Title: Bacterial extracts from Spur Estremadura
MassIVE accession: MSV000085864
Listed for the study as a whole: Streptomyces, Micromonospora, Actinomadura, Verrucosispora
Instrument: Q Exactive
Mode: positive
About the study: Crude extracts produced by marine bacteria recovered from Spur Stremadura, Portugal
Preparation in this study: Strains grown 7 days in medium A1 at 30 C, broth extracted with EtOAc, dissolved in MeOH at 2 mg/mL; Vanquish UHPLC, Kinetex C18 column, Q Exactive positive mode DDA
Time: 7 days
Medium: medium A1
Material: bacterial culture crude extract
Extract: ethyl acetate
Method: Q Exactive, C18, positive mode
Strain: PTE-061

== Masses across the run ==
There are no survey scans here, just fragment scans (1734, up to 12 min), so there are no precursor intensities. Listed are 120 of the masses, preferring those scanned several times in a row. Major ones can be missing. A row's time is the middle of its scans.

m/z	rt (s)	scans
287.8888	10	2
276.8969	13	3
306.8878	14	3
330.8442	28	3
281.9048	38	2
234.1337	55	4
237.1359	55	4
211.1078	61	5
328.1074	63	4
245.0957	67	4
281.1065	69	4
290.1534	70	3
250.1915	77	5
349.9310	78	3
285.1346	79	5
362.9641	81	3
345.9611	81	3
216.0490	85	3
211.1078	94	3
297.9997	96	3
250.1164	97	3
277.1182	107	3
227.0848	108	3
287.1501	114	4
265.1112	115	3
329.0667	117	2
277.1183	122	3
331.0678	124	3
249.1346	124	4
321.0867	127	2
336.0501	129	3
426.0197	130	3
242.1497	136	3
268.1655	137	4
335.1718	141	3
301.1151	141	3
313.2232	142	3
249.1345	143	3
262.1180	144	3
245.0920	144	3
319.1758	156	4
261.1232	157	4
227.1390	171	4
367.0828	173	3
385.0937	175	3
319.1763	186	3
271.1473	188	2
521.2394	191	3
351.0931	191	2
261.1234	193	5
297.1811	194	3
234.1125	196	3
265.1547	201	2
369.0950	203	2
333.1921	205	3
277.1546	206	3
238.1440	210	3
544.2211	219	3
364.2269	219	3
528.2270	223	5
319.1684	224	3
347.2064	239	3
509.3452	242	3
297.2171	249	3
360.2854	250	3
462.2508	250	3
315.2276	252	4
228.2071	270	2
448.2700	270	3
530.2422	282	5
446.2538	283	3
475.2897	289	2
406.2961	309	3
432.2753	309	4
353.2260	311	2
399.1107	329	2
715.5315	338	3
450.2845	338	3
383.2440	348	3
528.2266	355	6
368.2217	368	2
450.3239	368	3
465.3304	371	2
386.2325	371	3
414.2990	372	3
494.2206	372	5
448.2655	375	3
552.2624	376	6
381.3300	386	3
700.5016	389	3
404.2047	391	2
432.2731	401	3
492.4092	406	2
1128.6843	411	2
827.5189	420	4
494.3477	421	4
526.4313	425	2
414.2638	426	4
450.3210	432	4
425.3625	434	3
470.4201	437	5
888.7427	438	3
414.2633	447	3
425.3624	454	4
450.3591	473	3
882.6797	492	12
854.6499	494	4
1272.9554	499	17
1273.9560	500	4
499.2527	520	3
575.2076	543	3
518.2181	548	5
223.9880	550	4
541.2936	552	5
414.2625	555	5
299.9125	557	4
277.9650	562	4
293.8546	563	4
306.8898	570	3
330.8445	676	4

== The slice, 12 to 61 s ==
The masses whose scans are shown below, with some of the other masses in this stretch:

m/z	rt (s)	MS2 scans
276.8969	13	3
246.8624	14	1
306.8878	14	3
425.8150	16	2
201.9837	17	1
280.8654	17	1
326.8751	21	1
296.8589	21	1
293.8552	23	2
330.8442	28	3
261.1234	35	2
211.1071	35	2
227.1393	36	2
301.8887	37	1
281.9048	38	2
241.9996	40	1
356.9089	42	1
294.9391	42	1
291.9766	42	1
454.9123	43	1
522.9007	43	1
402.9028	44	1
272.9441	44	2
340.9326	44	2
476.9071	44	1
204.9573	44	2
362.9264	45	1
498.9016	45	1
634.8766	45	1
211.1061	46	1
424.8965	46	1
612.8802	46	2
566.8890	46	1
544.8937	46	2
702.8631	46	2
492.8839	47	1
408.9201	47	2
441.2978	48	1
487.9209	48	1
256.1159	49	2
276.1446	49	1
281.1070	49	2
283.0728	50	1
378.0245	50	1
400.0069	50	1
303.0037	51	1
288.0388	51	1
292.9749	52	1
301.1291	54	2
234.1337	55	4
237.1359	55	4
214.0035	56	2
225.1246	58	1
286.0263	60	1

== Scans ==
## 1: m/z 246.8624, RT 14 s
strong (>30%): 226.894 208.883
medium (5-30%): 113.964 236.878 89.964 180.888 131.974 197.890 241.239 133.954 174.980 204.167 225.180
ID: Reads as inorganic or metal-containing ion.

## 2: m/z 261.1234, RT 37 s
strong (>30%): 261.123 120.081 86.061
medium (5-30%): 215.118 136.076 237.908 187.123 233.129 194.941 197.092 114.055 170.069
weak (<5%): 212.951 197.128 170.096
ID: The ion is C14H17N2O3+.
Peak assignments:
  261.123 C14H17N2O3+ (precursor)
  233.129 C13H17N2O2+
  215.118 C13H15N2O+
  197.092 C9H13N2O3+
  187.123 C12H15N2+
  170.096 C12H12N+
  136.076 C8H10NO+
  120.081 C8H10N+
  114.055 C5H8NO2+
  86.061 C4H8NO+

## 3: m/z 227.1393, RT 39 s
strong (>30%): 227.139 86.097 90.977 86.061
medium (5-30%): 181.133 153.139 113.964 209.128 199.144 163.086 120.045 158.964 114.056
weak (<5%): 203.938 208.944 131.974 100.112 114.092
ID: Likely formula C11H18N2O3 ([M+H]+, ion C11H19N2O3+).
Structure candidates for C11H18N2O3 [M+H]+, most likely first:
  cyclo(L-Leu-L-4-Hyp), CC(C)CC1NC(=O)C2CC(O)CN2C1=O: 0.09
  CCC(C)C1NC(=O)C2CC(O)CN2C1=O: 0.08
  CC(C)CC1NC(=O)C2C(O)CCN2C1=O: 0.07
  CC(C)CC1N=C(O)C2CCC(O)N2C1=O: 0.03
  something else: 0.73
Peak assignments:
  227.139 C11H19N2O3+ (precursor)
  209.128 C11H17N2O2+
  199.144 C10H19N2O2+
  181.133 C10H17N2O+
  163.086 C9H11N2O+
  153.139 C9H17N2+
  120.045 C7H6NO+
  114.092 C6H12NO+
  114.056 C5H8NO2+
  100.112 C6H14N+
  86.097 C5H12N+
  86.061 C4H8NO+

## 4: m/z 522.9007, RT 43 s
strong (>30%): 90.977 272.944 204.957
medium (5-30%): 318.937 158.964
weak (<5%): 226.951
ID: Reads as inorganic or metal-containing ion.

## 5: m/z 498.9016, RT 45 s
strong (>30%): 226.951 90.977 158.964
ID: Reads as salt cluster ion.

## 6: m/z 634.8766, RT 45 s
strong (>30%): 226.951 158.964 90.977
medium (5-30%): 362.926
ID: Reads as salt cluster ion.

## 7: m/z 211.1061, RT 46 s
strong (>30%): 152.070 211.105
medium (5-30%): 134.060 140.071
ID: Small ions: 152.070 C8H10NO2+, 140.071 C7H10NO2+.

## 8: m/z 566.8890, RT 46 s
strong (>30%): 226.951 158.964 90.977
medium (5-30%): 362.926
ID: Reads as salt cluster ion.

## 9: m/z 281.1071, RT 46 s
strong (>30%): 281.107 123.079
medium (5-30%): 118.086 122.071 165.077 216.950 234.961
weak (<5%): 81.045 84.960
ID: Likely formula C12H16N4O2S ([M+H]+, ion C12H17N4O2S+). A better scan would help confirm this.
Structure candidates, most likely first:
  Cc1ncc(Cn2c(C)c(CCO)sc2=O)c(N)n1 as [M+H]+: 0.28
  Cc1ncc(C[n+]2csc(CCOO)c2C)c(N)n1 as [M]+: 0.11
  something else: 0.61
Peak assignments:
  281.107 C12H17N4O2S+ (precursor)
  165.077 C7H9N4O+
  123.079 C6H9N3+•
  122.071 C6H8N3+
  118.086 C5H12NO2+
  81.045 C4H5N2+

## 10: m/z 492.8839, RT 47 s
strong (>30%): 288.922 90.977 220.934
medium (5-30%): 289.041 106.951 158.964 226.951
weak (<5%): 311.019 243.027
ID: Reads as inorganic or metal-containing ion.

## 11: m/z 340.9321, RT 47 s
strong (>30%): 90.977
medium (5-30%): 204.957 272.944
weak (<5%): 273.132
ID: Reads as inorganic or metal-containing ion.

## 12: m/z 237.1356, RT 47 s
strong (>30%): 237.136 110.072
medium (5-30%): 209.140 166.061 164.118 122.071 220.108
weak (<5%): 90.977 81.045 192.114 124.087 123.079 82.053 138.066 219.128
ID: Tentative composition C11H17N4O2+. The call may need more than this one scan.
Peak assignments:
  237.136 C11H17N4O2+ (precursor)
  220.108 C11H14N3O2+
  209.140 C10H17N4O+
  192.114 C10H14N3O+
  166.061 C7H8N3O2+
  164.118 C9H14N3+
  138.066 C6H8N3O+
  124.087 C6H10N3+
  122.071 C6H8N3+
  110.072 C5H8N3+
  81.045 C4H5N2+

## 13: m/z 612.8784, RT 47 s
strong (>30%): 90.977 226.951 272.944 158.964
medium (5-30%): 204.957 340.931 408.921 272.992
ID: Reads as inorganic or metal-containing ion.

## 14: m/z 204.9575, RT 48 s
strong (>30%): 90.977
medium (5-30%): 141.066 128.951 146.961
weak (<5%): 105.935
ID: Reads as inorganic or metal-containing ion.

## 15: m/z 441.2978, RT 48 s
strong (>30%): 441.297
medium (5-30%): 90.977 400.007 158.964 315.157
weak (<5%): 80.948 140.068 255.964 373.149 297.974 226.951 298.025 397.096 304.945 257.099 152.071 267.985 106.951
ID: The ion is C26H42NaO4+. Another ion of the same compound would help confirm this.

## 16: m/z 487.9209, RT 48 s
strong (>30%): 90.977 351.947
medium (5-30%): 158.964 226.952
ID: Reads as inorganic or metal-containing ion.

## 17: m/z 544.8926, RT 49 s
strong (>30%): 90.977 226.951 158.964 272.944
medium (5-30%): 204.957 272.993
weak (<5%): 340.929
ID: Reads as inorganic or metal-containing ion.

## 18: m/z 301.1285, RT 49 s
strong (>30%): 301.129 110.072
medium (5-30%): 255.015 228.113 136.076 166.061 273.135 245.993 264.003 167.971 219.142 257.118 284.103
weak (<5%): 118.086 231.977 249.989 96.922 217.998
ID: Tentative composition C15H17N4O3+. A better scan would help confirm this.
Structure candidates for C15H18N4O4 [M+H-H2O]+, most likely first:
  YH dipeptide, NC(Cc1ccc(O)cc1)C(=O)NC(Cc1cnc[nH]1)C(=O)O: 0.17
  histidyltyrosine, NC(Cc1cnc[nH]1)C(=O)NC(Cc1ccc(O)cc1)C(=O)O: 0.04
  something else: 0.79
Peak assignments:
  301.129 C15H17N4O3+ (precursor)
  284.103 C15H14N3O3+
  273.135 C14H17N4O2+
  228.113 C13H14N3O+
  166.061 C7H8N3O2+
  136.076 C8H10NO+
  118.086 C5H12NO2+
  110.072 C5H8N3+

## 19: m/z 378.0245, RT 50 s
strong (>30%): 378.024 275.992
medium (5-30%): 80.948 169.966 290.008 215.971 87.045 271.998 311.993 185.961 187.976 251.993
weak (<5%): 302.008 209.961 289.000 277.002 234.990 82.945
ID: Neutral losses: C6H10O5 to 215.971. Small ions: 87.045 C4H7O2+.

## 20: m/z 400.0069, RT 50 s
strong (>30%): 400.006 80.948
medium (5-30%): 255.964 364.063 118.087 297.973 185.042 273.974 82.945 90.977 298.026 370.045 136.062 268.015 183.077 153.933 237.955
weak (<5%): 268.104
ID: Small ions: 136.062 C5H6N5+, 118.087 C5H12NO2+.

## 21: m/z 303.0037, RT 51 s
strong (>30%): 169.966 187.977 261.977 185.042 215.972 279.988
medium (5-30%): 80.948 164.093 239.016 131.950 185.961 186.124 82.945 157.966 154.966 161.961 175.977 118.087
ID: Reads as inorganic or metal-containing ion.

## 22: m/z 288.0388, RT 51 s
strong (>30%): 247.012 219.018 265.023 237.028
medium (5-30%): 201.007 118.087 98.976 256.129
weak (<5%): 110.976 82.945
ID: Reads as metal adduct ion.

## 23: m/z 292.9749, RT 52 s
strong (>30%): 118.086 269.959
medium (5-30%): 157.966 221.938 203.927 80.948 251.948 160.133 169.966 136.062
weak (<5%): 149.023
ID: Reads as inorganic or metal-containing ion.

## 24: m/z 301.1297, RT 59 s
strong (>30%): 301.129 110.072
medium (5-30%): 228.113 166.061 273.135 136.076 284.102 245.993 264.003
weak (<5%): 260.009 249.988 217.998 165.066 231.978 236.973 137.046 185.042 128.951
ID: The ion is C15H17N4O3+. Likely class: Carboxylic acids and derivatives.
Structure candidates, most likely first:
  YH dipeptide, NC(Cc1ccc(O)cc1)C(=O)NC(Cc1cnc[nH]1)C(=O)O as [M+H-H2O]+: 0.24
  histidyltyrosine, NC(Cc1cnc[nH]1)C(=O)NC(Cc1ccc(O)cc1)C(=O)O as [M+H-H2O]+: 0.05
  O=C1NC(Cc2cnc[nH]2)C(=O)NC1Cc1ccc(O)cc1 as [M+H]+ (in silico): 0.03
  something else: 0.68
Peak assignments:
  301.129 C15H17N4O3+ (precursor)
  284.102 C15H14N3O3+
  273.135 C14H17N4O2+
  228.113 C13H14N3O+
  166.061 C7H8N3O2+
  165.066 C8H9N2O2+
  137.046 C5H5N4O+
  136.076 C8H10NO+
  110.072 C5H8N3+

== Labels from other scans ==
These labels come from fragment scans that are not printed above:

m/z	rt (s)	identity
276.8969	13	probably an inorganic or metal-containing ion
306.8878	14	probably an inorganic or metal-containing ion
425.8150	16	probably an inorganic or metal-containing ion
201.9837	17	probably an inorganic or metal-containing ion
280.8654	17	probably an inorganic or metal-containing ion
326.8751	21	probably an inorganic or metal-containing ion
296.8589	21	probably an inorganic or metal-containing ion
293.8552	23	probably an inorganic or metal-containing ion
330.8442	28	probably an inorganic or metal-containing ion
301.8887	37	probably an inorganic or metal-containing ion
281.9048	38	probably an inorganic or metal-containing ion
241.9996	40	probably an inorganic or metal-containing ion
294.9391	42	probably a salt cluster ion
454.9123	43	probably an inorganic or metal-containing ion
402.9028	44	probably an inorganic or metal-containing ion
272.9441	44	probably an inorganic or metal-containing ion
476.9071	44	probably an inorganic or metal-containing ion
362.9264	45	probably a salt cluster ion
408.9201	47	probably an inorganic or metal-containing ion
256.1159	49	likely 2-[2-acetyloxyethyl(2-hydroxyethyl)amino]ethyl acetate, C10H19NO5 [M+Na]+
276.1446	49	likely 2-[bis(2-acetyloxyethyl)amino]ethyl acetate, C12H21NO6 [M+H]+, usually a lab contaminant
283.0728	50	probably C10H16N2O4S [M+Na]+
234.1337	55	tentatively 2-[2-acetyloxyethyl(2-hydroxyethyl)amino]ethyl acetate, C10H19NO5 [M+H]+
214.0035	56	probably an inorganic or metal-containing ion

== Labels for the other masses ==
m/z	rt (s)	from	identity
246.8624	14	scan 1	probably an inorganic or metal-containing ion
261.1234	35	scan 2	C14H17N2O3+
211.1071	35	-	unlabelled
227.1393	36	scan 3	probably C11H18N2O3 [M+H]+
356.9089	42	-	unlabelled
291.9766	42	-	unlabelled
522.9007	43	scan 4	probably an inorganic or metal-containing ion
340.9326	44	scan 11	probably an inorganic or metal-containing ion
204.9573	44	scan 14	probably an inorganic or metal-containing ion
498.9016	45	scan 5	probably a salt cluster ion
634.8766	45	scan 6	probably a salt cluster ion
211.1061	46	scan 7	unlabelled
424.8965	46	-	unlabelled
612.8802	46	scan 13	probably an inorganic or metal-containing ion
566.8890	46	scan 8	probably a salt cluster ion
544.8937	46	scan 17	probably an inorganic or metal-containing ion
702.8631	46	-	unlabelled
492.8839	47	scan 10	probably an inorganic or metal-containing ion
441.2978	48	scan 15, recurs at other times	probably C26H42NaO4+ (perhaps background, or a peak's tail)
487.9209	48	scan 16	probably an inorganic or metal-containing ion
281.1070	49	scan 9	probably C12H16N4O2S [M+H]+
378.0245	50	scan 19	unlabelled
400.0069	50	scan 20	unlabelled
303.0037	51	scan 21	probably an inorganic or metal-containing ion
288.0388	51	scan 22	probably a metal adduct ion
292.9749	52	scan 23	probably an inorganic or metal-containing ion
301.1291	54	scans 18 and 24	tentatively C15H17N4O3+
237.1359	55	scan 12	tentatively C11H17N4O2+
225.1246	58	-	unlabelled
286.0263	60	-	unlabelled